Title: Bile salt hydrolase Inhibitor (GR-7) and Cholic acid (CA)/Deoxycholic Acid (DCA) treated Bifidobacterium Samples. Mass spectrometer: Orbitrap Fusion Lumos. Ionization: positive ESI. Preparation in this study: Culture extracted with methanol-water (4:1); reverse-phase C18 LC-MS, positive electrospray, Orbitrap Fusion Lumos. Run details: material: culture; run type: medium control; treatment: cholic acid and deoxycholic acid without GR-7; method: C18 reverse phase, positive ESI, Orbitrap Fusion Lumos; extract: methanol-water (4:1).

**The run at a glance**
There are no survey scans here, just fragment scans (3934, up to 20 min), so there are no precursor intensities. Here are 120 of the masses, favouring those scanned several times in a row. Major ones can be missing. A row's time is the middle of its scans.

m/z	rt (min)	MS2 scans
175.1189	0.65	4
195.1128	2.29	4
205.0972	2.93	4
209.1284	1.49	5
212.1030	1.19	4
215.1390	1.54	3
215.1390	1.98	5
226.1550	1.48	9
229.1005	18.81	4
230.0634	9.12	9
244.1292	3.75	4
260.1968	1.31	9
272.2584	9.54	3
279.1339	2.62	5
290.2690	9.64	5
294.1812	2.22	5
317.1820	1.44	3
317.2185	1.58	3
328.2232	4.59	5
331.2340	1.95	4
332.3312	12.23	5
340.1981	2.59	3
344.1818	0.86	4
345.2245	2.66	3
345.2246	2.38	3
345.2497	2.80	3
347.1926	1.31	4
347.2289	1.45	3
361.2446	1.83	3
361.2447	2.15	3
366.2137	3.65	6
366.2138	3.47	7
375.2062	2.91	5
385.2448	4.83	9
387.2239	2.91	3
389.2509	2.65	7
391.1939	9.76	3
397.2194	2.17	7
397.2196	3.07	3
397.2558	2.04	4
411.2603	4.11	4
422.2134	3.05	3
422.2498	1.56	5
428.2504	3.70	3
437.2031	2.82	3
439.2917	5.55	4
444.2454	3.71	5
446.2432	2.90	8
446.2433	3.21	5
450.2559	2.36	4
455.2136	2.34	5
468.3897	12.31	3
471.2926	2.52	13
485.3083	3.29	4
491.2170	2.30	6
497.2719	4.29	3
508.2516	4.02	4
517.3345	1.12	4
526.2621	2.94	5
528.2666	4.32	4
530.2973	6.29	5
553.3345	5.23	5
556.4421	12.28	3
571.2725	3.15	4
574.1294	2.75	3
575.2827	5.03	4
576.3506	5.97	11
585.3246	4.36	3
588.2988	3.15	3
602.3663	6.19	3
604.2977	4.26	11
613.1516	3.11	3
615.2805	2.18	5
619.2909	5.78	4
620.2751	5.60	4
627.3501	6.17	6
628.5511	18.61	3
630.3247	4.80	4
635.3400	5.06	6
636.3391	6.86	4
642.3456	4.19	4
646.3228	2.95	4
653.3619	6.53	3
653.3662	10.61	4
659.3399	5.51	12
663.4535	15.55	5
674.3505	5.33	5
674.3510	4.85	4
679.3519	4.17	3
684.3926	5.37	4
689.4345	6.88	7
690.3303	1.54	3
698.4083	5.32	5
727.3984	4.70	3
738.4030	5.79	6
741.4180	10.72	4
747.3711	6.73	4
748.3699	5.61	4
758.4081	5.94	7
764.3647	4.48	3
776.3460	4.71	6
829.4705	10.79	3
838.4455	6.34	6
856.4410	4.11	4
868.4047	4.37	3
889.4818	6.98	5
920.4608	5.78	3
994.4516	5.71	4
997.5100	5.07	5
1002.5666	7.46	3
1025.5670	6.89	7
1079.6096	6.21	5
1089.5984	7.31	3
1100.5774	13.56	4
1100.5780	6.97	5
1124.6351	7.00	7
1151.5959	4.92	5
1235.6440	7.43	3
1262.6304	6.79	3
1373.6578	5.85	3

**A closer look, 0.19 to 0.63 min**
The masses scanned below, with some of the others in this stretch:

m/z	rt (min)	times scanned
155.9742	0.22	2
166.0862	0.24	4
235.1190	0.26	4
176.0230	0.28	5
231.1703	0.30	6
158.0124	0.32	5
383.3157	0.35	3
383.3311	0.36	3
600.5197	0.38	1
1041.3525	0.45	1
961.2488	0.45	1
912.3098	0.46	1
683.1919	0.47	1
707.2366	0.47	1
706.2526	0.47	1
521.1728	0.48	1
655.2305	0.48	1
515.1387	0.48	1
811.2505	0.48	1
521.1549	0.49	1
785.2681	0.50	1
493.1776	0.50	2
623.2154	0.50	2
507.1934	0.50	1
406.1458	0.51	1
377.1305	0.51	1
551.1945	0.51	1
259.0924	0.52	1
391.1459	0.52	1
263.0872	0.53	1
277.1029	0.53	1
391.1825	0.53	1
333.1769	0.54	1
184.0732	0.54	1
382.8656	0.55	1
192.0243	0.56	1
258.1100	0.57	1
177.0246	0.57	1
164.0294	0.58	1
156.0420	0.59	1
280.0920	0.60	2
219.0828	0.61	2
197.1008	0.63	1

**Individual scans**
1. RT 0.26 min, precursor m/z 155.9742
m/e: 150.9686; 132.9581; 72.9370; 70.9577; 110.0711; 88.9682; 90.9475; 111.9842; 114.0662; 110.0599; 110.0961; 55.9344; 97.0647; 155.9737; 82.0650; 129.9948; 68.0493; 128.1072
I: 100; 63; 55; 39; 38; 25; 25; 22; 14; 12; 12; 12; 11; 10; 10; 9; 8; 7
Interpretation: Likely inorganic or metal-containing ion. (p = 0.80)

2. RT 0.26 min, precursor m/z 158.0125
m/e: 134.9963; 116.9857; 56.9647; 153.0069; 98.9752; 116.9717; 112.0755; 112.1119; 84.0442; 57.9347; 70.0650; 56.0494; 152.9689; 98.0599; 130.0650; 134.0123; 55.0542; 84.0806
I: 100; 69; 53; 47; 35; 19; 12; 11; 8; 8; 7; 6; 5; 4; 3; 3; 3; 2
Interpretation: Likely calcium adduct ion: CaC4H8NO3+. (p = 0.71)

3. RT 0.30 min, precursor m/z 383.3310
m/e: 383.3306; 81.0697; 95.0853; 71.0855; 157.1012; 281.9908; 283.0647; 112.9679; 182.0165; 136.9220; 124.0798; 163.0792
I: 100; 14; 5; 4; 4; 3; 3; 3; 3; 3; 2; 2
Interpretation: Ion C27H43O+, likely [M+H]+ of C27H42O; structure open. (p = 0.74). Likely class: Steroids and steroid derivatives.
Candidates for C27H42O [M+H]+, with the chance of each:
3,5-cholestadien-7-one, CC(C)CCCC(C)C1CCC2C3C(=O)C=C4C=CCCC4(C)C3CCC12C (0.42)
CC(C)CCCC(C)C1CCC2C3C(C=O)=C4C=CCCC4(C)C3CCC12C (0.06)
not listed (0.52)
Fragment ions:
71.0855 C5H11+
81.0697 C6H9+
95.0853 C7H11+
157.1012 C12H13+
383.3306 precursor

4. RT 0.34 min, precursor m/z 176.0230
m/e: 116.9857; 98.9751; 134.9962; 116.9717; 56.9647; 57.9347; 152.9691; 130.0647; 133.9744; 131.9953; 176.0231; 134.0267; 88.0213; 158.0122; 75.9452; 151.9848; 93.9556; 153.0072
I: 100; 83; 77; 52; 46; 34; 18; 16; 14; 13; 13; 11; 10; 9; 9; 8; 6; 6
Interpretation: Likely inorganic or metal-containing ion. (p = 0.80)

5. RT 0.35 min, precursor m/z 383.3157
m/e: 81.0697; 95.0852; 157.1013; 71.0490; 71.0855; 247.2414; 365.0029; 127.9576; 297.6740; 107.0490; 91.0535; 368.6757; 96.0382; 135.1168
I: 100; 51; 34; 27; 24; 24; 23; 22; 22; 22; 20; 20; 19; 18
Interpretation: Ion C23H43O4+, likely [M+H]+ of C23H42O4; structure open. (p = 0.80).
Fragment ions:
71.0490 C4H7O+
71.0855 C5H11+
81.0697 C6H9+
91.0535 C7H7+
95.0852 C7H11+
107.0490 C7H7O+
135.1168 C10H15+
157.1013 C12H13+
247.2414 C18H31+

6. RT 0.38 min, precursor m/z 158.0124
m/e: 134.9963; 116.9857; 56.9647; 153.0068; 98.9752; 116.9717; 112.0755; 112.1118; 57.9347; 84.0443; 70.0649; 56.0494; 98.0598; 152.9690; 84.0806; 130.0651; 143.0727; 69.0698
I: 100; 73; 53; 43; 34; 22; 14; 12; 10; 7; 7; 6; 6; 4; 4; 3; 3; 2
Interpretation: Likely calcium adduct ion: CaC4H8NO3+. (p = 0.71)

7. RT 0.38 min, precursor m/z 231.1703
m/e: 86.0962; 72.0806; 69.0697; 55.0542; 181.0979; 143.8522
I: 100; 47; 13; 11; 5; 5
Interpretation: Tentatively H-Ile-Val-OH, CCC(C)C(N)C(=O)NC(C(=O)O)C(C)C or a related isomer (C11H22N2O3, [M+H]+). (p = 0.56). Likely class: Carboxylic acids and derivatives.
Candidates for C11H22N2O3 [M+H]+, with the chance of each:
H-Ile-Val-OH, CCC(C)C(N)C(=O)NC(C(=O)O)C(C)C (0.26)
Leucylvaline, CC(C)CC(N)C(=O)NC(C(=O)O)C(C)C (0.06)
not listed (0.68)
Fragment ions:
55.0542 C4H7+
69.0697 C5H9+
72.0806 C4H10N+
86.0962 C5H12N+

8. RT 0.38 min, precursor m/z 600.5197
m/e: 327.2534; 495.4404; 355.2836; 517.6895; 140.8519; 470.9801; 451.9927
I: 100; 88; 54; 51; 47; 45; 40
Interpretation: Best ion formula, uncertain: C35H70NO6+.
Fragment ions:
327.2534 C19H35O4+
355.2836 C21H39O4+
495.4404 C31H59O4+

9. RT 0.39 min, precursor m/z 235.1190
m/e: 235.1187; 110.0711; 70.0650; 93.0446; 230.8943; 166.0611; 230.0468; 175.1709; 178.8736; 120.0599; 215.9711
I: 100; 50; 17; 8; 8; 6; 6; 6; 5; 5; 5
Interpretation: [M+H]+ of C11H14N4O2; best candidate, uncertain: Cyclo(his-pro), O=C1C(Cc2cnc[nH]2)N=C(O)C2CCCN12. (p = 0.66). Likely class: Carboxylic acids and derivatives.
Candidates for C11H14N4O2 [M+H]+, with the chance of each:
Cyclo(his-pro), O=C1C(Cc2cnc[nH]2)N=C(O)C2CCCN12 (0.66)
not listed (0.34)
Fragment ions:
70.0650 C4H8N+
93.0446 C5H5N2+
110.0711 C5H8N3+
166.0611 C7H8N3O2+ (C4H7N lost)
235.1187 precursor

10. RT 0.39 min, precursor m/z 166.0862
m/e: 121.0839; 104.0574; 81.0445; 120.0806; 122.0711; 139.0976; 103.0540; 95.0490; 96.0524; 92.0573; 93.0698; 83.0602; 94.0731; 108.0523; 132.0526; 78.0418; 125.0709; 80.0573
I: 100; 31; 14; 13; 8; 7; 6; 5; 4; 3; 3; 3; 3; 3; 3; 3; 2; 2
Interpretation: Ion formula C9H12NO2+; adduct and structure open. Some main peaks are unassigned, so the spectrum may be mixed.

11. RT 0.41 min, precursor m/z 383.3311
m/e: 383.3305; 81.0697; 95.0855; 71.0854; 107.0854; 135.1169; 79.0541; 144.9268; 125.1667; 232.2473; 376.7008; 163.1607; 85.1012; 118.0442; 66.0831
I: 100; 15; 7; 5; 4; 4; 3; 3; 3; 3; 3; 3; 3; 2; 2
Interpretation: Best ion formula, uncertain: C27H43O+. (p = 0.70).
Candidates for C27H42O [M+H]+, with the chance of each:
3,5-cholestadien-7-one, CC(C)CCCC(C)C1CCC2C3C(=O)C=C4C=CCCC4(C)C3CCC12C (0.24)
CC(C)CCCC(C)C1CCC2C3CC=C4C=C(O)C=CC4(C)C3CCC12C (0.08)
CC(C)CCCC(C)C1CCC2C3C(C=O)=C4C=CCCC4(C)C3CCC12C (0.06)
CC(C)CCCC(C)C1CCC2C3CCC4=CC=CC(=O)C4(C)C3CCC12C (0.05)
CC(C)CCCC(C)C1CCC2C3CC=C4C(=O)C=CCC4(C)C3CCC12C (0.05)
not listed (0.52)
Fragment ions:
71.0854 C5H11+
79.0541 C6H7+
81.0697 C6H9+
85.1012 C6H13+
95.0855 C7H11+
107.0854 C8H11+
135.1169 C10H15+
383.3305 precursor

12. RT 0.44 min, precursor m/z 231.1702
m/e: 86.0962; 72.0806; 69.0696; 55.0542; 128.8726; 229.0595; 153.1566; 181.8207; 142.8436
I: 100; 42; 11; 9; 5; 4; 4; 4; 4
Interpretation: Tentatively H-Ile-Val-OH, CCC(C)C(N)C(=O)NC(C(=O)O)C(C)C or a related isomer (C11H22N2O3, [M+H]+). (p = 0.56). Likely class: Carboxylic acids and derivatives.
Candidates for C11H22N2O3 [M+H]+, with the chance of each:
H-Ile-Val-OH, CCC(C)C(N)C(=O)NC(C(=O)O)C(C)C (0.25)
Leucylvaline, CC(C)CC(N)C(=O)NC(C(=O)O)C(C)C (0.06)
not listed (0.69)
Fragment ions:
55.0542 C4H7+
69.0696 C5H9+
72.0806 C4H10N+
86.0962 C5H12N+

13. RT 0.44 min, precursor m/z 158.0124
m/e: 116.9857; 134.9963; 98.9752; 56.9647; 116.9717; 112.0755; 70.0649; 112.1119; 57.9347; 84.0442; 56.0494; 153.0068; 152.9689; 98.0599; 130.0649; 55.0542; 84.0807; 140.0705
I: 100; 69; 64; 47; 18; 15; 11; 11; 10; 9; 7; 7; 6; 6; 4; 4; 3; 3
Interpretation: Likely calcium adduct ion: CaC4H8NO3+. (p = 0.71)

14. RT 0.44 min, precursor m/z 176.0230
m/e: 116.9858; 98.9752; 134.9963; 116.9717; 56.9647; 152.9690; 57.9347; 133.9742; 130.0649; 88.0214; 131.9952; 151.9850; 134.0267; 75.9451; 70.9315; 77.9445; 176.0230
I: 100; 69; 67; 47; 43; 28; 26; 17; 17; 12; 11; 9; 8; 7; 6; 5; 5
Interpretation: Likely inorganic or metal-containing ion. (p = 0.80)

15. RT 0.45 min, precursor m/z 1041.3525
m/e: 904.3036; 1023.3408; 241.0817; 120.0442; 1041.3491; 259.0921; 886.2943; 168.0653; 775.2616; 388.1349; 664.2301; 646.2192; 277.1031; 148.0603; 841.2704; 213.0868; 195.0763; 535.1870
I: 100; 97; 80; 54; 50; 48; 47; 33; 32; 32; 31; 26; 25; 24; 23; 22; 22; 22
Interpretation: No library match. No formula scored well. Losses from the precursor: H2O to 1023.3408. Low-mass fragments fit 168.0653 C8H10NO3+, 148.0603 C5H10NO4+.

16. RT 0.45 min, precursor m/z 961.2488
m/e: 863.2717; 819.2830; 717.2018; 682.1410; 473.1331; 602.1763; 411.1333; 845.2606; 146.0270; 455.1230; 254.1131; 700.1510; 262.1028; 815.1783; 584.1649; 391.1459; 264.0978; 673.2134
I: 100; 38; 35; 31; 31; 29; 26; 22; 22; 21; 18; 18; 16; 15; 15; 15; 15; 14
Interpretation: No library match. No formula scored well. Losses from the precursor: H3PO4 to 863.2717.

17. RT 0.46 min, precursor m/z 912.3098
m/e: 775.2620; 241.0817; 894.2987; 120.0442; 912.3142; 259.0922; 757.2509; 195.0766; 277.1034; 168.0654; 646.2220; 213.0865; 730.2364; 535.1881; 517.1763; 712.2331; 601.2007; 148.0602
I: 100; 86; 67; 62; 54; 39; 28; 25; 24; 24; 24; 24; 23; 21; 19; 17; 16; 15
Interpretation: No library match. No formula scored well. Losses from the precursor: H2O to 894.2987. Low-mass fragments fit 168.0654 C8H10NO3+, 148.0602 C5H10NO4+.

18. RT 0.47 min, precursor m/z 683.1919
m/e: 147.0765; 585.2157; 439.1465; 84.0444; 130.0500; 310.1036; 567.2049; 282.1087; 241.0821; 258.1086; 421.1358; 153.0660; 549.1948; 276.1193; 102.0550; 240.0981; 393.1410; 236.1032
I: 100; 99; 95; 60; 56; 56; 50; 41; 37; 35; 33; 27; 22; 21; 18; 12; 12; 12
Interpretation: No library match. No formula scored well. Losses from the precursor: H3PO4 to 585.2157. Low-mass fragments fit 153.0660 C7H9N2O2+, 147.0765 C5H11N2O3+, 130.0500 C5H8NO3+, 102.0550 C4H8NO2+, 84.0444 C4H6NO+.

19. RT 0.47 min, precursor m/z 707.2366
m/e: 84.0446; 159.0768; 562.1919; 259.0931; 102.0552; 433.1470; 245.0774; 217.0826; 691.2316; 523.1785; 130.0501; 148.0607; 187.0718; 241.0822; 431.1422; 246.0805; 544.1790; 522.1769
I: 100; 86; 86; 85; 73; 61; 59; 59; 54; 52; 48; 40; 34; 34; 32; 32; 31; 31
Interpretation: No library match. No formula scored well. Low-mass fragments fit 159.0768 C6H11N2O3+, 148.0607 C5H10NO4+, 130.0501 C5H8NO3+, 102.0552 C4H8NO2+, 84.0446 C4H6NO+.

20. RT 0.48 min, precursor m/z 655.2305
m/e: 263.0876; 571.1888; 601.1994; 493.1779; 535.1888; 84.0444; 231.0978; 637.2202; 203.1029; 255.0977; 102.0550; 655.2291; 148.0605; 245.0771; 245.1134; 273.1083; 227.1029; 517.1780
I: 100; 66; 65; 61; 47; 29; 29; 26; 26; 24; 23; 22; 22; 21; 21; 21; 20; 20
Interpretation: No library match. Ranked ion formulas (unconfirmed): C24H39N4O17+ 0.37. Losses from the precursor: H2O to 637.2202, 3 H2O to 601.1994, C6H10O5 to 493.1779. Low-mass fragments fit 148.0605 C5H10NO4+, 102.0550 C4H8NO2+, 84.0444 C4H6NO+.

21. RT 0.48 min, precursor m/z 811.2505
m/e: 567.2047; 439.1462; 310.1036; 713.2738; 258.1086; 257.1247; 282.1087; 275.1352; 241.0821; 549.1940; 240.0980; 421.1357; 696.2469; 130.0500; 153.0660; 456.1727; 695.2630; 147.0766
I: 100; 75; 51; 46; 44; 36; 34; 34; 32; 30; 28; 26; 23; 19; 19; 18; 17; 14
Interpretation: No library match. No formula scored well. Losses from the precursor: H3PO4 to 713.2738. Low-mass fragments fit 153.0660 C7H9N2O2+, 147.0766 C5H11N2O3+, 130.0500 C5H8NO3+.

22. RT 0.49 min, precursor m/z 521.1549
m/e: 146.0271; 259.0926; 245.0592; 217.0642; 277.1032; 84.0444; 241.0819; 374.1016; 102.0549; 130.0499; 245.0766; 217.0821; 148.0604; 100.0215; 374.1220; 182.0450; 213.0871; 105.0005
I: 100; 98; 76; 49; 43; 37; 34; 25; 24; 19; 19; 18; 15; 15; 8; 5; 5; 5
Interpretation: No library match. No formula scored well. Low-mass fragments fit 148.0604 C5H10NO4+, 130.0499 C5H8NO3+, 102.0549 C4H8NO2+, 84.0444 C4H6NO+.

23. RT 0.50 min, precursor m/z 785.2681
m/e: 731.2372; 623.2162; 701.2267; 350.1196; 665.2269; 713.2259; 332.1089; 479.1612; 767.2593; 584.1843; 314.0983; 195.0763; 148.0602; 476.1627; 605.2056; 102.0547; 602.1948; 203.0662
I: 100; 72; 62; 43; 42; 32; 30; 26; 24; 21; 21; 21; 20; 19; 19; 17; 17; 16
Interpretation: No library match. No formula scored well. Losses from the precursor: 3 H2O to 731.2372, C6H10O5 to 623.2162, C6H12O6 to 605.2056. Low-mass fragments fit 148.0602 C5H10NO4+, 102.0547 C4H8NO2+.

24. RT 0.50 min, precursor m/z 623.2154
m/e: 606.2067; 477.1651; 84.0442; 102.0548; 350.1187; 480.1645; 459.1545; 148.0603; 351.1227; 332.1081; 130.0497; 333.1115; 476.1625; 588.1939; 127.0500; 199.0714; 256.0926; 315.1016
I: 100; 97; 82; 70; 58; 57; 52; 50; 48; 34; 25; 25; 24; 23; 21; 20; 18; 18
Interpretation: Ion C22H35N6O15+, likely [M+H]+ of C22H34N6O15; structure open. (p = 0.92). Likely class: Polypeptides. This scan alone may not settle the call.
Candidates for C22H34N6O15 [M+H]+, with the chance of each:
NCC(=O)NC(CO)C(=O)NC(CCC(=O)O)C(=O)NC(CC(=O)O)C(=O)NC(CO)C(=O)NC(CCC(=O)O)C(=O)O (in silico) (0.18)
not listed (0.82)
Fragment ions:
84.0442 C4H6NO+
102.0548 C4H8NO2+
127.0500 C5H7N2O2+
130.0497 C5H8NO3+
148.0603 C5H10NO4+
199.0714 C8H11N2O4+
256.0926 C10H14N3O5+
332.1081 C12H18N3O8+
350.1187 C12H20N3O9+
476.1625 C17H26N5O11+

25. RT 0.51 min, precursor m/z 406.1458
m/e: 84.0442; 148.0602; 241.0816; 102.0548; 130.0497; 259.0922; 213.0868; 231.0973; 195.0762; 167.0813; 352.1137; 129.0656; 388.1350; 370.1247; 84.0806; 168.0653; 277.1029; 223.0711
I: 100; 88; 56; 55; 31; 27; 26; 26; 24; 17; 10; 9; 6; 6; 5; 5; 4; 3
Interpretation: Ion formula C15H24N3O10+; adduct and structure open. (p = 1.00).
Fragment ions:
84.0442 C4H6NO+
84.0806 C5H10N+
102.0548 C4H8NO2+
129.0656 C5H9N2O2+
130.0497 C5H8NO3+
148.0602 C5H10NO4+
167.0813 C8H11N2O2+
168.0653 C8H10NO3+
195.0762 C9H11N2O3+
213.0868 C9H13N2O4+
231.0973 C9H15N2O5+
241.0816 C10H13N2O5+
259.0922 C10H15N2O6+
352.1137 C15H18N3O7+ (3 H2O lost)
370.1247 C15H20N3O8+ (2 H2O lost)
388.1350 C15H22N3O9+ (H2O lost)

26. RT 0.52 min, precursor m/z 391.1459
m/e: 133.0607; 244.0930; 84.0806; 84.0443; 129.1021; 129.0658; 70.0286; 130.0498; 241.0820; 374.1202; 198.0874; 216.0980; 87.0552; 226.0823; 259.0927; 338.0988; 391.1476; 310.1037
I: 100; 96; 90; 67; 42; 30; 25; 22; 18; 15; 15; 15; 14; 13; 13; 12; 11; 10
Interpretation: Tentatively Asp-Gln-Glu, NC(=O)CCC(NC(=O)C(N)CC(=O)O)C(=O)NC(CCC(=O)O)C(=O)O or a related isomer (C14H22N4O9, [M+H]+). (p = 0.51).
Fragment ions:
70.0286 C3H4NO+
84.0443 C4H6NO+
84.0806 C5H10N+
87.0552 C3H7N2O+
129.0658 C5H9N2O2+
129.1021 C6H13N2O+
130.0498 C5H8NO3+
133.0607 C4H9N2O3+
198.0874 C8H12N3O3+
216.0980 C8H14N3O4+
226.0823 C9H12N3O4+
241.0820 C10H13N2O5+
244.0930 C9H14N3O5+
259.0927 C10H15N2O6+
310.1037 C13H16N3O6+
338.0988 C14H16N3O7+ (2 H2O + NH3 lost)
374.1202 C14H20N3O9+ (NH3 lost)
391.1476 precursor

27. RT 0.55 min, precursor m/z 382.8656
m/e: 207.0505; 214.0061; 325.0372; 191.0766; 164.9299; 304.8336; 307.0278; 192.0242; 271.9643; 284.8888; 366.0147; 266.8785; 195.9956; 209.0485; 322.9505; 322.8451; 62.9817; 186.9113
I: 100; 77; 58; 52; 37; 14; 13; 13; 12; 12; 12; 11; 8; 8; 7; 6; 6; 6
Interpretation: Likely inorganic or metal-containing ion. This scan alone may not settle the call. (p = 0.78)

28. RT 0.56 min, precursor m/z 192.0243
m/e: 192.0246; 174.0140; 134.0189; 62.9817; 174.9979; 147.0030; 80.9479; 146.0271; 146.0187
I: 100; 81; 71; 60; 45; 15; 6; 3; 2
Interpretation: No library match. No formula scored well. Losses from the precursor: NH3 to 174.9979, H2O to 174.0140, CH3NO to 147.0030, C5H7NO3 to 62.9817.

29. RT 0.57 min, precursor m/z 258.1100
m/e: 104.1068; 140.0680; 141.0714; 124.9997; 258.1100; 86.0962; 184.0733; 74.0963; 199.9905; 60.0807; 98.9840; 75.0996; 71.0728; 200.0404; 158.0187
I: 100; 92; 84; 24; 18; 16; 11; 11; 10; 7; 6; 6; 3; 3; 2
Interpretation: Ion formula C8H21NO6P+; adduct and structure open.

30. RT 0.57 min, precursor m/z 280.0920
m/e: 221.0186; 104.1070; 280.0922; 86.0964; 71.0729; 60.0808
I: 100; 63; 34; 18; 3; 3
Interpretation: C8H20NO6P, seen as [M+Na]+; assigned to Glycero-3-phosphocholine, C[N+](C)(C)CCOP(=O)([O-])OCC(O)CO. (p = 0.98). Likely class: Glycerophospholipids.
Candidates for C8H20NO6P [M+Na]+, with the chance of each:
Glycero-3-phosphocholine, C[N+](C)(C)CCOP(=O)([O-])OCC(O)CO (0.98)
not listed (0.02)
Fragment ions:
86.0964 C5H12N+
104.1070 C5H14NO+ choline
221.0186 C5H11NaO6P+ (piece *CCOP(=O)([O-])OCC(O)CO)
280.0922 precursor

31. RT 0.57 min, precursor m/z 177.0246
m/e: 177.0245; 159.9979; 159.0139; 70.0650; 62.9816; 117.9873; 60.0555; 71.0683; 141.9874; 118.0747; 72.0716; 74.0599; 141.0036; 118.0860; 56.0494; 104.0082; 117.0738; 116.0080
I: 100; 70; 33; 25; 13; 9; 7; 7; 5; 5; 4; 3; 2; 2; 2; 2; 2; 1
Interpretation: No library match. No formula scored well. Losses from the precursor: NH3 to 159.9979, H2O to 159.0139.

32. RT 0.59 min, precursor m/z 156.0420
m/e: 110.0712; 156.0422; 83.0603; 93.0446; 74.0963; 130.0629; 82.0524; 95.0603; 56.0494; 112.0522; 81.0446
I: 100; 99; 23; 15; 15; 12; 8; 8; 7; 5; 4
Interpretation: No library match. No formula scored well. Low-mass fragments fit 93.0446 C5H5N2+, 56.0494 C3H6N+.

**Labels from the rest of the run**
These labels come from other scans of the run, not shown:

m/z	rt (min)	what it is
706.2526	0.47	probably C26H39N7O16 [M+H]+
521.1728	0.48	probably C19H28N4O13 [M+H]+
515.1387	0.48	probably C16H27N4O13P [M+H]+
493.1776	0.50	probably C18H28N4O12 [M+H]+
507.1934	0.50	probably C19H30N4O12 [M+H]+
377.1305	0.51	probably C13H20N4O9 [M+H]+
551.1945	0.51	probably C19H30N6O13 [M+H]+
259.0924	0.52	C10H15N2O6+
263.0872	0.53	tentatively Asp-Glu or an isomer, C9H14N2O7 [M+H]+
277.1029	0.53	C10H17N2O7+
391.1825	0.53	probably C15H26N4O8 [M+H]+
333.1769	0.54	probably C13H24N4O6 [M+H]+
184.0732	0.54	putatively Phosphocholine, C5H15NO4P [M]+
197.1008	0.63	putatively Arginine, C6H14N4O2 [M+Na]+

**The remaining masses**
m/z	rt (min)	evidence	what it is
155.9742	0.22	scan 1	probably an inorganic or metal-containing ion
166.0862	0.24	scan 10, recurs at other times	probably C9H12NO2+ (the spectrum may be mixed) (perhaps background, or a peak's tail)
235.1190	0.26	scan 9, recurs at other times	tentatively Cyclo(his-pro), C11H14N4O2 [M+H]+ (perhaps background, or a peak's tail)
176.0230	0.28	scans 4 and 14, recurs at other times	probably an inorganic or metal-containing ion (perhaps background, or a peak's tail)
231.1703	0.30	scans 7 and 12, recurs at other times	tentatively H-Ile-Val-OH or an isomer, C11H22N2O3 [M+H]+ (perhaps background, or a peak's tail)
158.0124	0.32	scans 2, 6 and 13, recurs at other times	probably a calcium adduct ion (perhaps background, or a peak's tail)
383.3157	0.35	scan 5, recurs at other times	probably C23H42O4 [M+H]+ (perhaps background, or a peak's tail)
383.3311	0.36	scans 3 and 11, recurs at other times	probably C27H42O [M+H]+ (perhaps background, or a peak's tail)
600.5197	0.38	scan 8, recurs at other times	tentatively C35H70NO6+ (perhaps background, or a peak's tail)
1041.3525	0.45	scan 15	no label
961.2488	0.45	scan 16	no label
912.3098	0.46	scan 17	no label
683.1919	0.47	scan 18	no label
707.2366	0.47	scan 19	no label
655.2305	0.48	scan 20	no label
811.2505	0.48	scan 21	no label
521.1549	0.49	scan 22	no label
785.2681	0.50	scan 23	no label
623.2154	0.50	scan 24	probably C22H34N6O15 [M+H]+
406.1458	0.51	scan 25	C15H24N3O10+
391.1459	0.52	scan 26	tentatively Asp-Gln-Glu or an isomer, C14H22N4O9 [M+H]+
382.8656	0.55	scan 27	probably an inorganic or metal-containing ion
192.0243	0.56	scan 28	no label
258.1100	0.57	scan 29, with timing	probably [M+H]+ of the molecule that gives 280.0920 (Glycero-3-phosphocholine)
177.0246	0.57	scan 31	no label
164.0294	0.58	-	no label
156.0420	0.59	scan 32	no label
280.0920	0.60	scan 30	Glycero-3-phosphocholine, C8H20NO6P [M+Na]+
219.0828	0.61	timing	probably [M+2Na-H]+ of the molecule that gives 197.1008 (putatively Arginine)

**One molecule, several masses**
- At 0.60 min, 2 masses probably come from one molecule, Glycero-3-phosphocholine (C8H20NO6P): 280.0920 [M+Na]+ and 258.1100 [M+H]+.
- At 0.63 min, 2 masses probably come from one molecule, putatively Arginine (C6H14N4O2): 197.1008 [M+Na]+ and 219.0828 [M+2Na-H]+.